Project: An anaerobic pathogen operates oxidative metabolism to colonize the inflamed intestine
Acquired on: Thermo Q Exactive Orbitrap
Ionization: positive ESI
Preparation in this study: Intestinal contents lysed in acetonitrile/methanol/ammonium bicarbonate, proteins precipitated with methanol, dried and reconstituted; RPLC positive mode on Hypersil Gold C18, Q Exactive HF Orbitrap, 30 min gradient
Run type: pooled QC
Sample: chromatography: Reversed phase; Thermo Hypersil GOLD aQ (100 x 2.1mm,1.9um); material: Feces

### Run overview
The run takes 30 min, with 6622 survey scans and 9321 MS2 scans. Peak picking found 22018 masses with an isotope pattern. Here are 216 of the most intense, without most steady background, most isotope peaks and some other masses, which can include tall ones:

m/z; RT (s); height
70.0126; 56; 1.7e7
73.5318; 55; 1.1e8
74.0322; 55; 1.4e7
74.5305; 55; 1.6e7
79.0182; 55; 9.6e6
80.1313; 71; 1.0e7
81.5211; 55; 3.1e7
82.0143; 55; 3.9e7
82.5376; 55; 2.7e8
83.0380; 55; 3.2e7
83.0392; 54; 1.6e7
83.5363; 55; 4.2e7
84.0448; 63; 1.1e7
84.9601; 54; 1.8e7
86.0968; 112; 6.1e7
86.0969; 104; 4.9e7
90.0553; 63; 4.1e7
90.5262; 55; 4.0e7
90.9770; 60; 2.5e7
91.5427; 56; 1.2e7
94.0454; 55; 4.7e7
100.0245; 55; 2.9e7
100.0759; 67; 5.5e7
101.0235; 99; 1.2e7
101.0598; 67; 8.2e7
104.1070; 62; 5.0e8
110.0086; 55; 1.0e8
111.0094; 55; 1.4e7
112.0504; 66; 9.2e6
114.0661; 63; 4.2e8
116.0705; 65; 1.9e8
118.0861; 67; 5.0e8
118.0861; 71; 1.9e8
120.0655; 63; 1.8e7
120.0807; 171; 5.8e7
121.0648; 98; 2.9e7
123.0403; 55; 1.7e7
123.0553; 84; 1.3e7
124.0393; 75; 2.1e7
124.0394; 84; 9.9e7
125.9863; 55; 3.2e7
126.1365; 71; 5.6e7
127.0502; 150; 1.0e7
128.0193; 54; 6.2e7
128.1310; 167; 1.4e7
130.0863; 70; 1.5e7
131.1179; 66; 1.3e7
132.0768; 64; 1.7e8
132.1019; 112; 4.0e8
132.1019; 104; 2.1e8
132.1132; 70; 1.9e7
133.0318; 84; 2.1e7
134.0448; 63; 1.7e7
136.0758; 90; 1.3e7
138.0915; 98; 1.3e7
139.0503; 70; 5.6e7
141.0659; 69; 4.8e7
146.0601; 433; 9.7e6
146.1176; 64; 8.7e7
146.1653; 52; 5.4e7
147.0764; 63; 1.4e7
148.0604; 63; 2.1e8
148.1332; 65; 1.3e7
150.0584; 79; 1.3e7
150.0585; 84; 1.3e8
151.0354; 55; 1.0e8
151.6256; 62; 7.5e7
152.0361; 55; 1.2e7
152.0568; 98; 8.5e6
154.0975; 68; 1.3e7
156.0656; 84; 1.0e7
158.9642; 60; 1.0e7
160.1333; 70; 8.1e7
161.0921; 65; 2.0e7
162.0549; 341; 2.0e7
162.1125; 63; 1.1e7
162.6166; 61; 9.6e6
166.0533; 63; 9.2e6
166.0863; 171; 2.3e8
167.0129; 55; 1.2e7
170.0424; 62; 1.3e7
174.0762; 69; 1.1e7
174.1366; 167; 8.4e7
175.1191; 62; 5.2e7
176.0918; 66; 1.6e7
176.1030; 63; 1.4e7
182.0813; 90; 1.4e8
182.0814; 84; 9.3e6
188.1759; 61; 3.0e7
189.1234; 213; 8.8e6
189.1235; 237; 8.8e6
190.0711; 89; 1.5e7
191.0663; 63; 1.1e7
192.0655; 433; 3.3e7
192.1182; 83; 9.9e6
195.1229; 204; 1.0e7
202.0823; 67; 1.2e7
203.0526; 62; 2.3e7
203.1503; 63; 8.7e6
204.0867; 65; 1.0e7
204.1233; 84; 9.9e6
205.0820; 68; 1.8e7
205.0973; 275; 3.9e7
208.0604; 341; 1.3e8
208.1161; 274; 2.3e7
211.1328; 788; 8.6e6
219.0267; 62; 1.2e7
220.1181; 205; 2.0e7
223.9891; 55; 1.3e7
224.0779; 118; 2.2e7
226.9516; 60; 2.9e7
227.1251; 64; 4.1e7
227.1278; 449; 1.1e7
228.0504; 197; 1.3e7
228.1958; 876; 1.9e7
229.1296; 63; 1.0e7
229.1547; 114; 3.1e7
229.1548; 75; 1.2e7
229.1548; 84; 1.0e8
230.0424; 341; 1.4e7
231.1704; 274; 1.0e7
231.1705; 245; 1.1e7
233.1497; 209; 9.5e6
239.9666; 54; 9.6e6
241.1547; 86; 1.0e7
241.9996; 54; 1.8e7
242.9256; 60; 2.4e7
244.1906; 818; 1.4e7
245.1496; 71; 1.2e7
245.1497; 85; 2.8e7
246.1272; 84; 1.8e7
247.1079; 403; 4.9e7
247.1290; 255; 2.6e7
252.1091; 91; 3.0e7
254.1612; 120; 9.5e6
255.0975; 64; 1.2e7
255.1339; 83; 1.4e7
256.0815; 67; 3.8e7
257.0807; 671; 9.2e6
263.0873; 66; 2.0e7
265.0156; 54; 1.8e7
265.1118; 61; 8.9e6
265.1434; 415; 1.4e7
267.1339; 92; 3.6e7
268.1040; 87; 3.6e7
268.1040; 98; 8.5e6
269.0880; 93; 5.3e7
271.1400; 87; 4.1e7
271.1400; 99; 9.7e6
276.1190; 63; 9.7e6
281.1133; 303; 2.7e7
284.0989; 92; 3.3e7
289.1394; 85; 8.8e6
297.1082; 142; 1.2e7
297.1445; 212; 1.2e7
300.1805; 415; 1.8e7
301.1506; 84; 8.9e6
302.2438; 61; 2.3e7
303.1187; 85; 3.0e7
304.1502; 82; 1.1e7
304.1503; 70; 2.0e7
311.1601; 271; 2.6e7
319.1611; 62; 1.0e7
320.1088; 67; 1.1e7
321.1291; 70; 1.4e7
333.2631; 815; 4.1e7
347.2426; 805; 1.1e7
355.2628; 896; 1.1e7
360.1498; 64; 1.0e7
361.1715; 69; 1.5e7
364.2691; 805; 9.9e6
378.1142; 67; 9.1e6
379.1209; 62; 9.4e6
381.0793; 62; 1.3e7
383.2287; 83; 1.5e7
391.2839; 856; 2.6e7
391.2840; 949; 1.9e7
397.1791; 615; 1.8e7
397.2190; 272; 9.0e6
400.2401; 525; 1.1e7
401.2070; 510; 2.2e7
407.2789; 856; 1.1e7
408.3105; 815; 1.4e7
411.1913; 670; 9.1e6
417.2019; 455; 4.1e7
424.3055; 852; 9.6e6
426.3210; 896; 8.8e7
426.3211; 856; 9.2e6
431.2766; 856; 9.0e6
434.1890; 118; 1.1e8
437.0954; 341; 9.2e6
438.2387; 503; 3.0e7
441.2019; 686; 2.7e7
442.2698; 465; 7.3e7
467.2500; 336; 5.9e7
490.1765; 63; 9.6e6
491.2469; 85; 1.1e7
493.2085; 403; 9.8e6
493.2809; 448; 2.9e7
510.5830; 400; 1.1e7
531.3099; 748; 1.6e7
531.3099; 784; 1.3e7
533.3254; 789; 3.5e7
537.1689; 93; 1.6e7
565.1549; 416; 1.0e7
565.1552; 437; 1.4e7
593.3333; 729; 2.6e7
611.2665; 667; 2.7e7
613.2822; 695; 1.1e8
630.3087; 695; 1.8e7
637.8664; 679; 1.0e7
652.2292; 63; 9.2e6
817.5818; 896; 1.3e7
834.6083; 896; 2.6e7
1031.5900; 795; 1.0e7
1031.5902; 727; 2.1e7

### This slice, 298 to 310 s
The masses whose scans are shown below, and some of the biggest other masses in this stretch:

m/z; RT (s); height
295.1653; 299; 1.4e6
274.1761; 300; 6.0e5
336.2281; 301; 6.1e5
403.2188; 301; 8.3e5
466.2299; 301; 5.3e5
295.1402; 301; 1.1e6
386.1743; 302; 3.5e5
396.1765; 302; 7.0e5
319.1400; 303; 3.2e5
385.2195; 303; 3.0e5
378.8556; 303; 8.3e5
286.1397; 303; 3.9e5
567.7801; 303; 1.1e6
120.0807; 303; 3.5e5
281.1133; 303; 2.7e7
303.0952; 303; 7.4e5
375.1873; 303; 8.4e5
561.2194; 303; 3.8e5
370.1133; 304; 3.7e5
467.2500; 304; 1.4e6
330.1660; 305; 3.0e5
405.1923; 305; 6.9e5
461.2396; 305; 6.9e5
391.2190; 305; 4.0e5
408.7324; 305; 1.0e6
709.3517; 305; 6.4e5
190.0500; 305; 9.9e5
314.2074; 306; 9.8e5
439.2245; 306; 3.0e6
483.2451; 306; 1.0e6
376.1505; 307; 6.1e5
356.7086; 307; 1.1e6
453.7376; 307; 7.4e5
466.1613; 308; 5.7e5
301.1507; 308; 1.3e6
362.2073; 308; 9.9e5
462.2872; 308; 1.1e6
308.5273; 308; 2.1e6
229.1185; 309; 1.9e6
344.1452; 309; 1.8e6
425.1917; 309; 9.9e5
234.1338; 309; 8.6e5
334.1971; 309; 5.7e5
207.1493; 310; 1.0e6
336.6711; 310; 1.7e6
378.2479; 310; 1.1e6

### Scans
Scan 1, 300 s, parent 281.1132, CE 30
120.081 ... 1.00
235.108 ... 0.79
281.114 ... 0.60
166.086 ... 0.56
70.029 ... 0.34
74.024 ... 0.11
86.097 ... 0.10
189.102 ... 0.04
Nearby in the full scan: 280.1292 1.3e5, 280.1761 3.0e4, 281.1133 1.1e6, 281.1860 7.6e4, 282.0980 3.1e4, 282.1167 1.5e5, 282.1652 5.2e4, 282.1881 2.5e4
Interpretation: Ion formula C13H17N2O5+; adduct and structure open.
Peak formulas, by exact mass:
70.029 = C3H4NO+
74.024 = C2H4NO2+
86.097 = C5H12N+ (loss of C8H5NO5)
120.081 = C8H10N+ (loss of C5H7NO5)
166.086 = C9H12NO2+ (loss of C4H5NO3)
189.102 = C11H13N2O+ (loss of C2H4O4)
235.108 = C12H15N2O3+ (loss of CH2O2)
281.114 = C13H17N2O5+ (precursor)

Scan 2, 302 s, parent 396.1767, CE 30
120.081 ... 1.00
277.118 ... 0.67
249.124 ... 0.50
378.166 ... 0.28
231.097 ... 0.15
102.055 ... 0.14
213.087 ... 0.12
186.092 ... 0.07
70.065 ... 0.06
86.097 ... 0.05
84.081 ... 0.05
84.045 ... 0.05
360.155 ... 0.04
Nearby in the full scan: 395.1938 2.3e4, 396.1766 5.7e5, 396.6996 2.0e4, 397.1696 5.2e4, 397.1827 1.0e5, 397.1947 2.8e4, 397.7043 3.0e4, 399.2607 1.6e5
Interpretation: [M+H]+ of C18H25N3O7; a weak lead is Phe-Glu-Thr, CC(O)C(NC(=O)C(CCC(=O)O)NC(=O)C(N)Cc1ccccc1)C(=O)O or something close to it.
Peak formulas, by exact mass:
70.065 = C4H8N+
84.045 = C4H6NO+
84.081 = C5H10N+
86.097 = C5H12N+
102.055 = C4H8NO2+
120.081 = C8H10N+
186.092 = C12H12NO+
213.087 = C9H13N2O4+ (loss of C9H13NO3)
231.097 = C9H15N2O5+ (loss of C9H11NO2)
249.124 = C13H17N2O3+ (loss of C5H9NO4)
277.118 = C14H17N2O4+ (loss of C4H9NO3)
360.155 = C18H22N3O5+ (loss of 2 H2O)
378.166 = C18H24N3O6+ (loss of H2O)
Structure candidates for C18H25N3O7 [M+H]+, most likely first:
0.40 Phe-Glu-Thr, CC(O)C(NC(=O)C(CCC(=O)O)NC(=O)C(N)Cc1ccccc1)C(=O)O
0.20 Glu-Phe-Thr, CC(O)C(NC(=O)C(Cc1ccccc1)NC(=O)C(N)CCC(=O)O)C(=O)O
0.40 other

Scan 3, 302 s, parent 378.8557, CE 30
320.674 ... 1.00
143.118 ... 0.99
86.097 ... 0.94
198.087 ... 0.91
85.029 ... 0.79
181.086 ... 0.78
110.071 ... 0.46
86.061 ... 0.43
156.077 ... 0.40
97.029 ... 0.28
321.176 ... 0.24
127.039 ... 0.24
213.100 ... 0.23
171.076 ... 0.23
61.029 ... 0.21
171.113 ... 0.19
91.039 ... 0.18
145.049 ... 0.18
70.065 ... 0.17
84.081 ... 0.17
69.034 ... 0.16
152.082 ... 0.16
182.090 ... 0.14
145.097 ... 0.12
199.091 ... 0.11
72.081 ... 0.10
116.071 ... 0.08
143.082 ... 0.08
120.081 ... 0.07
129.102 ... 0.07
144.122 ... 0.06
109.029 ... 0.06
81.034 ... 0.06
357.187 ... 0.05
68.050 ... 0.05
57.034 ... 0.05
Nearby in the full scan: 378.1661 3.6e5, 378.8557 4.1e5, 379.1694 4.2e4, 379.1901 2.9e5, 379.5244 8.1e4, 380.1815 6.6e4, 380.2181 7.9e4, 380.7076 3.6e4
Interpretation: Small ions: 171.113 C8H15N2O2+, 171.076 C7H11N2O3+, 156.077 C6H10N3O2+, 152.082 C7H10N3O+, 145.097 C6H13N2O2+, 145.049 C6H9O4+, 143.118 C7H15N2O+, 129.102 C6H13N2O+, 127.039 C6H7O3+, 120.081 C8H10N+, 116.071 C5H10NO2+, 110.071 C5H8N3+, 109.029 C6H5O2+, 97.029 C5H5O2+, 91.039 C3H7O3+, 86.097 C5H12N+, 86.061 C4H8NO+, 85.029 C4H5O2+, 84.081 C5H10N+, 81.034 C5H5O+, 72.081 C4H10N+, 70.065 C4H8N+, 69.034 C4H5O+, 61.029 C2H5O2+. Commonly read as 110.071 (histidine immonium), 86.097 (leucine or isoleucine immonium), 84.081 (lysine or pipecolate immonium), though other structures fit.

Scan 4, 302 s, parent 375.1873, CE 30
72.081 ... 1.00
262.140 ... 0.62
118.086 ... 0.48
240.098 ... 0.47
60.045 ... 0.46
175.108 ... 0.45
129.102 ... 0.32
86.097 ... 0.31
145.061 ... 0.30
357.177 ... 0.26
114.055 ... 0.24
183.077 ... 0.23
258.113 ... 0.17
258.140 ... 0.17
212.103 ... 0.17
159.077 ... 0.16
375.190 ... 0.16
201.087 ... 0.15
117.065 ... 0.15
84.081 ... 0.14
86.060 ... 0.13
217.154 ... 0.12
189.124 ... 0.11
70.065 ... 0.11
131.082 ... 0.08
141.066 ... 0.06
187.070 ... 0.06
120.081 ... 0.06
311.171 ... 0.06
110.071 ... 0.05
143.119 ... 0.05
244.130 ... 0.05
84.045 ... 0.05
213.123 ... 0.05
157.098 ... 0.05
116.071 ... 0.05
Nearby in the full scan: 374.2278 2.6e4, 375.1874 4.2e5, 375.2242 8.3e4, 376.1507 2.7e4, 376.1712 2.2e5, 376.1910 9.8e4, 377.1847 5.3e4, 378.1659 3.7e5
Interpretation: Ion C15H27N4O7+, likely [M+H]+ of C15H26N4O7; structure open.
Peak formulas, by exact mass:
60.045 = C2H6NO+
70.065 = C4H8N+
72.081 = C4H10N+
84.045 = C4H6NO+
84.081 = C5H10N+
86.060 = C4H8NO+
86.097 = C5H12N+
110.071 = C5H8N3+
114.055 = C5H8NO2+
116.071 = C5H10NO2+
117.065 = C4H9N2O2+
118.086 = C5H12NO2+
120.081 = C8H10N+
129.102 = C6H13N2O+
131.082 = C5H11N2O2+
141.066 = C6H9N2O2+
143.119 = C7H15N2O+
145.061 = C5H9N2O3+
157.098 = C7H13N2O2+
159.077 = C6H11N2O3+
175.108 = C7H15N2O3+
183.077 = C8H11N2O3+ (loss of C7H16N2O4)
187.070 = C7H11N2O4+ (loss of C8H16N2O3)
189.124 = C8H17N2O3+ (loss of C7H10N2O4)
201.087 = C8H13N2O4+ (loss of C7H14N2O3)
212.103 = C9H14N3O3+ (loss of C6H13NO4)
213.123 = C10H17N2O3+ (loss of C5H10N2O4)
217.154 = C10H21N2O3+ (loss of C5H6N2O4)
240.098 = C10H14N3O4+ (loss of C5H13NO3)
244.130 = C10H18N3O4+ (loss of C5H9NO3)
262.140 = C10H20N3O5+ (loss of C5H7NO2)
311.171 = C14H23N4O4+ (loss of CH2O2 + H2O)
357.177 = C15H25N4O6+ (loss of H2O)
375.190 = C15H27N4O7+ (precursor)
Structure candidates for C15H26N4O7 [M+H]+, most likely first:
0.20 CC(=O)NC(C)C(=O)NC(CO)C(=O)NCC(=O)NC(C(=O)O)C(C)C (in silico)
0.80 other

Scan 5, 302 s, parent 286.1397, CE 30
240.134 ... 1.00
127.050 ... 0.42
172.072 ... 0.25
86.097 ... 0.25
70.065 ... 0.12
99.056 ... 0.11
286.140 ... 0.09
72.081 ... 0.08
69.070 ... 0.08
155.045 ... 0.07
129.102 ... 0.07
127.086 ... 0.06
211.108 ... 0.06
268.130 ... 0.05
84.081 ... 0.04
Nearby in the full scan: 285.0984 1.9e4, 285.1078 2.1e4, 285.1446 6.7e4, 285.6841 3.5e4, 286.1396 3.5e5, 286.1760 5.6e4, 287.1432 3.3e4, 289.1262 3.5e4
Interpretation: Best ion formula, uncertain: C12H20N3O5+.
Peak formulas, by exact mass:
69.070 = C5H9+
70.065 = C4H8N+
72.081 = C4H10N+
84.081 = C5H10N+
86.097 = C5H12N+
99.056 = C4H7N2O+ (loss of C8H13NO4)
127.050 = C5H7N2O2+ (loss of C7H13NO3)
127.086 = C6H11N2O+ (loss of C6H9NO4)
129.102 = C6H13N2O+ (loss of C6H7NO4)
155.045 = C6H7N2O3+ (loss of C6H13NO2)
172.072 = C6H10N3O3+ (loss of C6H10O2)
211.108 = C10H15N2O3+ (loss of C2H5NO2)
240.134 = C11H18N3O3+ (loss of CH2O2)
268.130 = C12H18N3O4+ (loss of H2O)
286.140 = C12H20N3O5+ (precursor)

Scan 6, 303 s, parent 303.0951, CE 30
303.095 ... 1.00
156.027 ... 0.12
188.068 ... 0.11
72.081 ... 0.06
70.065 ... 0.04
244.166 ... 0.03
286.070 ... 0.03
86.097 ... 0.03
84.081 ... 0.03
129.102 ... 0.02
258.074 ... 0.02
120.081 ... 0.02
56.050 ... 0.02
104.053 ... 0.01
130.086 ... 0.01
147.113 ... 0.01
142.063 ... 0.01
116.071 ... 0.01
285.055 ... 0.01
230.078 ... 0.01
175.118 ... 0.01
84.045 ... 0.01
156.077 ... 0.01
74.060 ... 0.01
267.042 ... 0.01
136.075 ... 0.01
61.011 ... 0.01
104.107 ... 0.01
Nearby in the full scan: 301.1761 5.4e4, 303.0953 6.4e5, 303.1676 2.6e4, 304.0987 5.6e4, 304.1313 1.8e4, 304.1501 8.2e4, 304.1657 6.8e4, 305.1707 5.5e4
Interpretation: Appears at about the same time as scan 1, and the two masses fit one molecule, C13H16N2O5, as [M+H]+ there and [M+Na]+ here. [M+Na]+ of C13H16N2O5; a weak lead is beta-aspartyl-phenylalanine, NC(CC(=O)NC(Cc1ccccc1)C(=O)O)C(=O)O or something close to it.
Peak formulas, by exact mass:
56.050 = C3H6N+
70.065 = C4H8N+
72.081 = C4H10N+
74.060 = C3H8NO+
84.045 = C4H6NO+
84.081 = C5H10N+
86.097 = C5H12N+
116.071 = C5H10NO2+ (loss of C8H6NNaO3)
120.081 = C8H10N+ (loss of C5H6NNaO5)
129.102 = C6H13N2O+ (loss of C7H3NaO4)
130.086 = C6H12NO2+ (loss of C7H4NNaO3)
136.075 = C8H10NO+ (loss of C5H6NNaO4)
142.063 = C8H9NNa+ (loss of C5H7NO5)
156.027 = C4H7NNaO4+ (loss of C9H9NO)
188.068 = C9H11NNaO2+ (loss of C4H5NO3)
258.074 = C12H13NNaO4+ (loss of CH3NO)
286.070 = C13H13NNaO5+ (loss of NH3)
303.095 = C13H16N2NaO5+ (precursor)
Structure candidates for C13H16N2O5 [M+Na]+, most likely first:
0.27 beta-aspartyl-phenylalanine, NC(CC(=O)NC(Cc1ccccc1)C(=O)O)C(=O)O
0.03 Asp-Phe, NC(CC(=O)O)C(=O)NC(Cc1ccccc1)C(=O)O
0.70 other

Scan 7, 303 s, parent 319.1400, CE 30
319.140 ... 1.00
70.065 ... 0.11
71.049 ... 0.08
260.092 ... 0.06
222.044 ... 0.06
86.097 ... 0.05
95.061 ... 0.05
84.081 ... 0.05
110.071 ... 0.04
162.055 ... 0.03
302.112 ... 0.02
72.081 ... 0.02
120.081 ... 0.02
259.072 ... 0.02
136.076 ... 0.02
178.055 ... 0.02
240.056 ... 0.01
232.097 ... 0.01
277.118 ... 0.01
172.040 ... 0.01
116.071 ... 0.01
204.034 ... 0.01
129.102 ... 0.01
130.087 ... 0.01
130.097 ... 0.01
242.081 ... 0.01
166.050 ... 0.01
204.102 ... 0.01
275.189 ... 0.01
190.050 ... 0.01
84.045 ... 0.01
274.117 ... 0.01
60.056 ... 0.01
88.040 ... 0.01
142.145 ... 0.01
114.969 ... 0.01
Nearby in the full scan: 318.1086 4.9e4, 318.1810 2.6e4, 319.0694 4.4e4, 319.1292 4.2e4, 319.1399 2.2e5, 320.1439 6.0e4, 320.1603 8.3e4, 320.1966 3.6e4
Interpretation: Best ion formula, uncertain: C15H19N4O4+. This ion alone may not settle the call.
Peak formulas, by exact mass:
70.065 = C4H8N+
71.049 = C4H7O+
72.081 = C4H10N+
84.045 = C4H6NO+
84.081 = C5H10N+
86.097 = C5H12N+
88.040 = C3H6NO2+
95.061 = C5H7N2+
110.071 = C5H8N3+
116.071 = C5H10NO2+
120.081 = C8H10N+ (loss of C7H9N3O4)
129.102 = C6H13N2O+ (loss of C9H6N2O3)
130.087 = C6H12NO2+ (loss of C9H7N3O2)
130.097 = C5H12N3O+ (loss of C10H7NO3)
136.076 = C8H10NO+ (loss of C7H9N3O3)
162.055 = C9H8NO2+ (loss of C6H11N3O2)
166.050 = C8H8NO3+ (loss of C7H11N3O)
172.040 = C10H6NO2+ (loss of C5H13N3O2)
190.050 = C10H8NO3+ (loss of C5H11N3O)
204.102 = C12H14NO2+ (loss of C3H5N3O2)
232.097 = C13H14NO3+ (loss of C2H5N3O)
242.081 = C14H12NO3+ (loss of CH7N3O)
259.072 = C13H11N2O4+ (loss of C2H8N2)
260.092 = C14H14NO4+ (loss of CH5N3)
277.118 = C14H17N2O4+ (loss of CH2N2)
319.140 = C15H19N4O4+ (precursor)

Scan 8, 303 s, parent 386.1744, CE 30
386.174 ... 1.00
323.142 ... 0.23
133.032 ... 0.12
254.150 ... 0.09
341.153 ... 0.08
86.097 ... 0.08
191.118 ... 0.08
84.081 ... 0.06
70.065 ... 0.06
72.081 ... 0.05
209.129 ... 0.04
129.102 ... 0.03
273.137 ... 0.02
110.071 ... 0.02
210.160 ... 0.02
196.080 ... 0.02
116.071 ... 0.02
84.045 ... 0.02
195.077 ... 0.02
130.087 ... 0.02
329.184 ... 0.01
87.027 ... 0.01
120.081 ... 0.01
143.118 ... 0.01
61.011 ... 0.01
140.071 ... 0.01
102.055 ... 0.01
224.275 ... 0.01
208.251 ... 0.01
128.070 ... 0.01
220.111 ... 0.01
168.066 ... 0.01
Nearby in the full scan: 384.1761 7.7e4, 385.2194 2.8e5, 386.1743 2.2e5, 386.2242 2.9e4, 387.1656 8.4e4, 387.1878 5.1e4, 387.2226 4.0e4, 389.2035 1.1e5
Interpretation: Ranked ion formulas (unconfirmed): C17H28N3O5S+ 0.57. Top candidate: [M+H]+ of C17H27N3O5S. Assuming C17H28N3O5S+: assigned product ions: 341.153 C16H25N2O4S+, 323.142 C16H23N2O3S+, 254.150 C12H20N3O3+, 220.111 C8H18N3O2S+, 210.160 C11H20N3O+, 209.129 C11H17N2O2+, 196.080 C10H14NOS+, 195.077 C9H11N2O3+, 191.118 C11H15N2O+, 168.066 C8H10NO3+, 143.118 C7H15N2O+, 140.071 C7H10NO2+, 133.032 C5H9O2S+, 130.087 C6H12NO2+, 129.102 C6H13N2O+, 128.070 C6H10NO2+, 120.081 C8H10N+, 116.071 C5H10NO2+, 110.071 C5H8N3+, 102.055 C4H8NO2+, 87.027 C4H7S+, 86.097 C5H12N+, 84.081 C5H10N+, 84.045 C4H6NO+, 72.081 C4H10N+, 70.065 C4H8N+, 61.011 C2H5S+. Neutral losses: CH3NO to 341.153.

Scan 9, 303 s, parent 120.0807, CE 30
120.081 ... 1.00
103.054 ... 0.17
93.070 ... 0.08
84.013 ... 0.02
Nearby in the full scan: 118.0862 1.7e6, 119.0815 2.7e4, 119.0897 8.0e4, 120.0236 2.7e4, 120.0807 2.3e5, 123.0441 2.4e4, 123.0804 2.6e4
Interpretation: Elutes with scan 2, whose fragments include this mass, so it may be a piece formed before the scan. Without that clue: Ion formula C8H10N+; adduct and structure open.
Peak formulas, by exact mass:
93.070 = C7H9+ (loss of HCN)
103.054 = C8H7+ (loss of NH3)
120.081 = C8H10N+ (precursor)

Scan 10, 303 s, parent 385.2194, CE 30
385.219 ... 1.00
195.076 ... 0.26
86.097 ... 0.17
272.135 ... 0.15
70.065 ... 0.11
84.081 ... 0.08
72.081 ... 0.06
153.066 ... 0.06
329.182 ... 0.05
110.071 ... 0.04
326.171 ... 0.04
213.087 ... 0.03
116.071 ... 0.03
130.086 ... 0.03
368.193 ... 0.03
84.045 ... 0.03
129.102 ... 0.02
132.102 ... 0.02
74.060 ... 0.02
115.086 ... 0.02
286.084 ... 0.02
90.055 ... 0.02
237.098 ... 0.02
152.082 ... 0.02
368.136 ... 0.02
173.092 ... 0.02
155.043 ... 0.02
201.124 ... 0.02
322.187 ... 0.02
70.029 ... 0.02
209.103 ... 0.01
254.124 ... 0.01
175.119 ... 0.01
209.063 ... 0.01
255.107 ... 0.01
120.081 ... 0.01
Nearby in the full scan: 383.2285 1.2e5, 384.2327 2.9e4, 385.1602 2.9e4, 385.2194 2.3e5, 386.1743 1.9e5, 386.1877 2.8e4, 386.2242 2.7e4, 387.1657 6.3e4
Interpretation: Best ion formula, uncertain: C16H29N6O5+.
Peak formulas, by exact mass:
70.029 = C3H4NO+
70.065 = C4H8N+
72.081 = C4H10N+
74.060 = C3H8NO+
84.045 = C4H6NO+
84.081 = C5H10N+
86.097 = C5H12N+
90.055 = C3H8NO2+
110.071 = C5H8N3+
115.086 = C5H11N2O+
116.071 = C5H10NO2+
120.081 = C8H10N+
129.102 = C6H13N2O+
130.086 = C6H12NO2+
132.102 = C6H14NO2+
152.082 = C7H10N3O+
153.066 = C7H9N2O2+
173.092 = C7H13N2O3+
175.119 = C6H15N4O2+
195.076 = C9H11N2O3+ (loss of C7H18N4O2)
201.124 = C9H17N2O3+ (loss of C7H12N4O2)
209.103 = C9H13N4O2+ (loss of C7H16N2O3)
213.087 = C9H13N2O4+ (loss of C7H16N4O)
237.098 = C10H13N4O3+ (loss of C6H16N2O2)
254.124 = C10H16N5O3+ (loss of C6H13NO2)
272.135 = C10H18N5O4+ (loss of C6H11NO)
322.187 = C15H24N5O3+ (loss of CH5NO2)
326.171 = C15H24N3O5+ (loss of CH5N3)
329.182 = C14H25N4O5+ (loss of C2H4N2)
368.193 = C16H26N5O5+ (loss of NH3)
385.219 = C16H29N6O5+ (precursor)

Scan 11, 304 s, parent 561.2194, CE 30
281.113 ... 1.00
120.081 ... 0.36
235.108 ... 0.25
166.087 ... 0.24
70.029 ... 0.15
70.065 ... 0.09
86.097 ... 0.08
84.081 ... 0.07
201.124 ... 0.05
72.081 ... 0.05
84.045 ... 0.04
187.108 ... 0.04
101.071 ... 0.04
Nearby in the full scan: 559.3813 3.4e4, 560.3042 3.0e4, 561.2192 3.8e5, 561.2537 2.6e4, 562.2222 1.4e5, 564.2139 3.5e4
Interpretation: Comes out with scan 6, and the two masses fit one molecule, C13H16N2O5, as [M+Na]+ there and [2M+H]+ here. That would make the ion C26H33N4O10+.
Peak formulas, by exact mass:
70.029 = C3H4NO+
70.065 = C4H8N+
72.081 = C4H10N+
84.045 = C4H6NO+
84.081 = C5H10N+
86.097 = C5H12N+
101.071 = C4H9N2O+
120.081 = C8H10N+
166.087 = C9H12NO2+
187.108 = C8H15N2O3+
201.124 = C9H17N2O3+
235.108 = C12H15N2O3+
281.113 = C13H17N2O5+

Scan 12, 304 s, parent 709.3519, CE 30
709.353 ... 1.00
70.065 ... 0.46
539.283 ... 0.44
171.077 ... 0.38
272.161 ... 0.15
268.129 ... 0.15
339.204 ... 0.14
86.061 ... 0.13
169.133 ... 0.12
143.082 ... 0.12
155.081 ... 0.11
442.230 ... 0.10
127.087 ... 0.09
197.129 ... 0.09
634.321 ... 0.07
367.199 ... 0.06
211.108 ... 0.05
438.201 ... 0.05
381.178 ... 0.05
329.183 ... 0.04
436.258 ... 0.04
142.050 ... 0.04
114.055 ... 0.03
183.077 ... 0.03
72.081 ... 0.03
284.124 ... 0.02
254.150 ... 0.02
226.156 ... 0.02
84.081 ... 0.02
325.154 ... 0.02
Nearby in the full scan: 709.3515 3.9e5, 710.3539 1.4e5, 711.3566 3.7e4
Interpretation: Ion C31H49N8O11+, likely [M+H]+ of C31H48N8O11; structure open.
Peak formulas, by exact mass:
70.065 = C4H8N+
72.081 = C4H10N+
84.081 = C5H10N+
86.061 = C4H8NO+
114.055 = C5H8NO2+
127.087 = C6H11N2O+
142.050 = C6H8NO3+
143.082 = C6H11N2O2+
155.081 = C7H11N2O2+
169.133 = C9H17N2O+
171.077 = C7H11N2O3+
183.077 = C8H11N2O3+
197.129 = C10H17N2O2+
211.108 = C10H15N2O3+
226.156 = C11H20N3O2+
254.150 = C12H20N3O3+
268.129 = C12H18N3O4+
272.161 = C12H22N3O4+
284.124 = C12H18N3O5+
325.154 = C19H21N2O3+
442.230 = C19H32N5O7+
539.283 = C24H39N6O8+ (loss of C7H10N2O3)
634.321 = C29H44N7O9+ (loss of C2H5NO2)
709.353 = C31H49N8O11+ (precursor)

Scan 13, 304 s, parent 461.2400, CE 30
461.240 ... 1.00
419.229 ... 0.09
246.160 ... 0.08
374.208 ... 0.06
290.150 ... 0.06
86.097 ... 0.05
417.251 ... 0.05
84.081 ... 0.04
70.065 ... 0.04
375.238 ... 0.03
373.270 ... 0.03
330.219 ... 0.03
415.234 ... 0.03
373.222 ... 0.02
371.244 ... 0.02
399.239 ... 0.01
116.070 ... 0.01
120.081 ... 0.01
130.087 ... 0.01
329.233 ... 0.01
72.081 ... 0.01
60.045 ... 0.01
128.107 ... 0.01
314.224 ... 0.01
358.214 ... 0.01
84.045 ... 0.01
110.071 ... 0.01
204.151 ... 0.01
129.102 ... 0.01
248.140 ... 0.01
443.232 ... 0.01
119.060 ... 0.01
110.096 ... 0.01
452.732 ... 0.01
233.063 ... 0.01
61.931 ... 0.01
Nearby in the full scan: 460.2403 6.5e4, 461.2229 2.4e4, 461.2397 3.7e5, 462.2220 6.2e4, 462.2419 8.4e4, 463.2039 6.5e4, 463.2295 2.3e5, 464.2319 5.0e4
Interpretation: Ion C23H33N4O6+, likely [M+H]+ of C23H32N4O6; structure open.
Peak formulas, by exact mass:
60.045 = C2H6NO+
70.065 = C4H8N+
72.081 = C4H10N+
84.045 = C4H6NO+
84.081 = C5H10N+
86.097 = C5H12N+
110.071 = C5H8N3+
110.096 = C7H12N+
116.070 = C5H10NO2+
119.060 = C7H7N2+
120.081 = C8H10N+
128.107 = C7H14NO+
129.102 = C6H13N2O+
130.087 = C6H12NO2+
246.160 = C14H20N3O+
248.140 = C13H18N3O2+
290.150 = C15H20N3O3+ (loss of C8H13NO3)
330.219 = C19H28N3O2+ (loss of C4H5NO4)
371.244 = C21H31N4O2+ (loss of C2H2O4)
374.208 = C20H28N3O4+ (loss of C3H5NO2)
399.239 = C22H31N4O3+ (loss of CH2O3)
415.234 = C22H31N4O4+ (loss of CH2O2)
417.251 = C22H33N4O4+ (loss of CO2)
419.229 = C21H31N4O5+ (loss of C2H2O)
461.240 = C23H33N4O6+ (precursor)

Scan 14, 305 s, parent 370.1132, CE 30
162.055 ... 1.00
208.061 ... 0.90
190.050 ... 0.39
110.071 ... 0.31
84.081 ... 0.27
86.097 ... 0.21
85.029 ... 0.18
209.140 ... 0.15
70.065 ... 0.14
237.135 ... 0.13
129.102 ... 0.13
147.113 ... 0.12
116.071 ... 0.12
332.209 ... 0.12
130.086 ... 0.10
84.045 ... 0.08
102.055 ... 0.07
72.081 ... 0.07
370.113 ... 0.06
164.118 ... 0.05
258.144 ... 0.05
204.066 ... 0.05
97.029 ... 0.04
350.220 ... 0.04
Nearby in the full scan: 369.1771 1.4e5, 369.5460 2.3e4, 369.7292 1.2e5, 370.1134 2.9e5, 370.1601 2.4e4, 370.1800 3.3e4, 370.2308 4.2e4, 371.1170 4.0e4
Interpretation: Ion C16H20NO9+, likely [M+H]+ of C16H19NO9; structure open.
Peak formulas, by exact mass:
70.065 = C4H8N+
72.081 = C4H10N+
84.045 = C4H6NO+
84.081 = C5H10N+
85.029 = C4H5O2+
86.097 = C5H12N+
97.029 = C5H5O2+
102.055 = C4H8NO2+
116.071 = C5H10NO2+
130.086 = C6H12NO2+
162.055 = C9H8NO2+
190.050 = C10H8NO3+ (loss of C6H12O6)
204.066 = C11H10NO3+ (loss of C5H10O6)
208.061 = C10H10NO4+ (loss of C6H10O5)
237.135 = C13H19NO3+•
370.113 = C16H20NO9+ (precursor)
Structure candidates for C16H19NO9 [M+H]+, most likely first:
0.21 7-hydroxy-2-oxindole-3-acetic acid beta-glucoside, O=C(O)CC1C(=O)Nc2c(OC3OC(CO)C(O)C(O)C3O)cccc21
0.79 other

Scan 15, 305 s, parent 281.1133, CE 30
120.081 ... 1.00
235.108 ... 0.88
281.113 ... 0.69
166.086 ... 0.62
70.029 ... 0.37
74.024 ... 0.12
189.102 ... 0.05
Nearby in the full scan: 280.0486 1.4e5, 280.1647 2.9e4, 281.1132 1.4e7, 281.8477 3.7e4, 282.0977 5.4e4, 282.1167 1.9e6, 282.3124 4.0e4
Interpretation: Appears at about the same time as scan 6, and the two masses fit one molecule, C13H16N2O5, as [M+Na]+ there and [M+H]+ here. The ion is then C13H17N2O5+.
Peak formulas, by exact mass:
70.029 = C3H4NO+
74.024 = C2H4NO2+
120.081 = C8H10N+ (loss of C5H7NO5)
166.086 = C9H12NO2+ (loss of C4H5NO3)
189.102 = C11H13N2O+ (loss of C2H4O4)
235.108 = C12H15N2O3+ (loss of CH2O2)
281.113 = C13H17N2O5+ (precursor)

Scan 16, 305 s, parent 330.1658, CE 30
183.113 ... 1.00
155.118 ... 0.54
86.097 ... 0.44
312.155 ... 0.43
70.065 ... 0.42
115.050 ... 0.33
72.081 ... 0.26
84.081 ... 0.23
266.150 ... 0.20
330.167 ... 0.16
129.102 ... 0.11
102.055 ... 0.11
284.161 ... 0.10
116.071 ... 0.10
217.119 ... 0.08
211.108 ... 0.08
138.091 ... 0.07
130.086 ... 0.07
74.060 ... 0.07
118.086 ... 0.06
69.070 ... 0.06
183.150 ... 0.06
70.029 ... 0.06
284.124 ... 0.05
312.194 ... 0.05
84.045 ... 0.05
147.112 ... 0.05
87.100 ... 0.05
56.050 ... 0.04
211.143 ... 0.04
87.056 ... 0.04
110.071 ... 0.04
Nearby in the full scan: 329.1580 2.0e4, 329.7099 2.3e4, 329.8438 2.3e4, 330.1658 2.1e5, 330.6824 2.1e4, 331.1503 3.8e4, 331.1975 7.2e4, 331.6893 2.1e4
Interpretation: Ion formula C14H24N3O6+; adduct and structure open.
Peak formulas, by exact mass:
56.050 = C3H6N+
69.070 = C5H9+
70.029 = C3H4NO+
70.065 = C4H8N+
72.081 = C4H10N+
74.060 = C3H8NO+
84.045 = C4H6NO+
84.081 = C5H10N+
86.097 = C5H12N+
87.056 = C3H7N2O+
102.055 = C4H8NO2+
110.071 = C5H8N3+
115.050 = C4H7N2O2+
116.071 = C5H10NO2+
118.086 = C5H12NO2+
129.102 = C6H13N2O+
130.086 = C6H12NO2+
138.091 = C8H12NO+ (loss of C6H12N2O5)
155.118 = C8H15N2O+ (loss of C6H9NO5)
183.113 = C9H15N2O2+ (loss of C5H9NO4)
183.150 = C10H19N2O+ (loss of C4H5NO5)
211.108 = C10H15N2O3+ (loss of C4H9NO3)
217.119 = C9H17N2O4+ (loss of C5H7NO2)
266.150 = C13H20N3O3+ (loss of CH2O2 + H2O)
284.124 = C12H18N3O5+ (loss of C2H6O)
284.161 = C13H22N3O4+ (loss of CH2O2)
312.155 = C14H22N3O5+ (loss of H2O)
330.167 = C14H24N3O6+ (precursor)

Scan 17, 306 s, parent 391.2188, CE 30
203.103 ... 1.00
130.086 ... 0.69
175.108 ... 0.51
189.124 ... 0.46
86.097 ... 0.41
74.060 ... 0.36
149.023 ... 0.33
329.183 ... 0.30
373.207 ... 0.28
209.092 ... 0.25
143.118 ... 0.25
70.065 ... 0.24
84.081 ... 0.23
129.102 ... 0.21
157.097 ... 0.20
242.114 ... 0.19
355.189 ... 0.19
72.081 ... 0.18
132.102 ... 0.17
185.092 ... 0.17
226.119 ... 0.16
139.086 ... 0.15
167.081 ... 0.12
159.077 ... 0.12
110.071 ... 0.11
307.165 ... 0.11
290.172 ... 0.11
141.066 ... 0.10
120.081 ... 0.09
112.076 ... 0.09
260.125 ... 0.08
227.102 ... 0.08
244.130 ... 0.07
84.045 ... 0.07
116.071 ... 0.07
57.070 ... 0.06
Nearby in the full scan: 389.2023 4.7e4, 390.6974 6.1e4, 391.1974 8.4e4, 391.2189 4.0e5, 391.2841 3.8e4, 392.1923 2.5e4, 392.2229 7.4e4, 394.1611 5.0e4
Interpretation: Ion C16H31N4O7+, likely [M+H]+ of C16H30N4O7; structure open. Class: Polypeptides.
Peak formulas, by exact mass:
57.070 = C4H9+
70.065 = C4H8N+
72.081 = C4H10N+
74.060 = C3H8NO+
84.045 = C4H6NO+
84.081 = C5H10N+
86.097 = C5H12N+
110.071 = C5H8N3+
112.076 = C6H10NO+
116.071 = C5H10NO2+
120.081 = C8H10N+
129.102 = C6H13N2O+
130.086 = C6H12NO2+
132.102 = C6H14NO2+
139.086 = C7H11N2O+
141.066 = C6H9N2O2+
143.118 = C7H15N2O+
149.023 = C8H5O3+
157.097 = C7H13N2O2+
159.077 = C6H11N2O3+
167.081 = C8H11N2O2+
175.108 = C7H15N2O3+
185.092 = C8H13N2O3+
189.124 = C8H17N2O3+
203.103 = C8H15N2O4+ (loss of C8H16N2O3)
209.092 = C10H13N2O3+
226.119 = C10H16N3O3+ (loss of C6H15NO4)
227.102 = C10H15N2O4+ (loss of C6H16N2O3)
242.114 = C10H16N3O4+ (loss of C6H15NO3)
244.130 = C10H18N3O4+ (loss of C6H13NO3)
290.172 = C12H24N3O5+ (loss of C4H7NO2)
329.183 = C14H25N4O5+ (loss of C2H6O2)
Structure candidates for C16H30N4O7 [M+H]+, most likely first:
0.05 CCC(C)C(NC(=O)CNC(=O)C(NC(=O)C(N)C(C)O)C(C)O)C(=O)O (in silico)
0.05 CC(C)CC(NC(=O)CNC(=O)C(NC(=O)C(N)C(C)O)C(C)O)C(=O)O (in silico)
0.90 other

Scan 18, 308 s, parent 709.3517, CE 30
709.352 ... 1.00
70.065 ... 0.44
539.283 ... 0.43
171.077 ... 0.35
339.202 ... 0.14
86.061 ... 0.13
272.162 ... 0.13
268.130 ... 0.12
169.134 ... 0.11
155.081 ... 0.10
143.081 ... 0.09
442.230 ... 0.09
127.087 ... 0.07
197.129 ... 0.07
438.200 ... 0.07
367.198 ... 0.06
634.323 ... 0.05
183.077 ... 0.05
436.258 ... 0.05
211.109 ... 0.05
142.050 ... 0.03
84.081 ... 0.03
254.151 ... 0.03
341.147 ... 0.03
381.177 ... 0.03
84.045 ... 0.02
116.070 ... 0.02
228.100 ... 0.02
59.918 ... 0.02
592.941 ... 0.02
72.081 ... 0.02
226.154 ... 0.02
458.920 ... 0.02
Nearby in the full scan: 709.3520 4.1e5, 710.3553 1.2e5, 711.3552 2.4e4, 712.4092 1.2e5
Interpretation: Ion C31H49N8O11+, likely [M+H]+ of C31H48N8O11; structure open. Class: Polypeptides.
Peak formulas, by exact mass:
70.065 = C4H8N+
72.081 = C4H10N+
84.045 = C4H6NO+
84.081 = C5H10N+
86.061 = C4H8NO+
116.070 = C5H10NO2+
127.087 = C6H11N2O+
142.050 = C6H8NO3+
143.081 = C6H11N2O2+
155.081 = C7H11N2O2+
169.134 = C9H17N2O+
171.077 = C7H11N2O3+
183.077 = C8H11N2O3+
197.129 = C10H17N2O2+
211.109 = C10H15N2O3+
226.154 = C11H20N3O2+
228.100 = C10H10N7+
272.162 = C13H18N7+
381.177 = C17H25N4O6+
438.200 = C19H28N5O7+
539.283 = C24H39N6O8+ (loss of C7H10N2O3)
709.352 = C31H49N8O11+ (precursor)

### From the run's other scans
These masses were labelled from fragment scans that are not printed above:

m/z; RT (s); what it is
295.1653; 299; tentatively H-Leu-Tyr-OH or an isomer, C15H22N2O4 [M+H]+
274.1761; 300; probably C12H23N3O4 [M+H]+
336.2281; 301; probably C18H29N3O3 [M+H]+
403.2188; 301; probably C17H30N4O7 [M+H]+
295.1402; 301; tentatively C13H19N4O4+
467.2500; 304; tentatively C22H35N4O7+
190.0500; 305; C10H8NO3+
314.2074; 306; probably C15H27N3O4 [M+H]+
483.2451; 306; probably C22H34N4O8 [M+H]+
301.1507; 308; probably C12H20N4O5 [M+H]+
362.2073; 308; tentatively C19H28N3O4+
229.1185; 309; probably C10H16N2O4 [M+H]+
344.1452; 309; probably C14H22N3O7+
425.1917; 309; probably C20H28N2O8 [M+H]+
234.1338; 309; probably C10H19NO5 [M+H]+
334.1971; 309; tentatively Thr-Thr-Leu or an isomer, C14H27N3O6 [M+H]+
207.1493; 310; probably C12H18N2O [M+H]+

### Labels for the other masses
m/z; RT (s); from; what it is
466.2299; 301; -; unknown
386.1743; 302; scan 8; unknown
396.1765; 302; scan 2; tentatively Phe-Glu-Thr or an isomer, C18H25N3O7 [M+H]+
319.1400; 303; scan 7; tentatively C15H19N4O4+
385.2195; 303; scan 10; tentatively C16H29N6O5+
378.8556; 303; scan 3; unknown
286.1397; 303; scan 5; tentatively C12H20N3O5+
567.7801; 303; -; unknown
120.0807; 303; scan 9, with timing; C8H10N+, probably an in-source fragment of the molecule that gives 303.0952 (tentatively beta-aspartyl-phenylalanine or an isomer)
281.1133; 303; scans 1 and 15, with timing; probably [M+H]+ of the molecule that gives 303.0952 (tentatively beta-aspartyl-phenylalanine or an isomer)
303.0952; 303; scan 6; tentatively beta-aspartyl-phenylalanine or an isomer, C13H16N2O5 [M+Na]+
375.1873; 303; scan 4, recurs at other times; probably C15H26N4O7 [M+H]+ (perhaps background, or a peak's tail)
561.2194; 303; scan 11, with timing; probably [2M+H]+ of the molecule that gives 303.0952 (tentatively beta-aspartyl-phenylalanine or an isomer)
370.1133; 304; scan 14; probably C16H19NO9 [M+H]+
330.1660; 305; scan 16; C14H24N3O6+
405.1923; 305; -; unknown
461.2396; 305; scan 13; probably C23H32N4O6 [M+H]+
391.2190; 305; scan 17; probably C16H30N4O7 [M+H]+
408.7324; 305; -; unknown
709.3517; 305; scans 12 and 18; probably C31H48N8O11 [M+H]+
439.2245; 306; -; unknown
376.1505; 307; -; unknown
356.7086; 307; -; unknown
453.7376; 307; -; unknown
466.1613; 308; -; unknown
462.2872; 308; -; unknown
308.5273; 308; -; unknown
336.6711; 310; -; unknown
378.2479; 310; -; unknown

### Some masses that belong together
- At 303 s, 4 masses probably come from one molecule, tentatively beta-aspartyl-phenylalanine or an isomer (C13H16N2O5): 303.0952 [M+Na]+, 281.1133 [M+H]+, 561.2194 [2M+H]+ and 120.0807 fragment.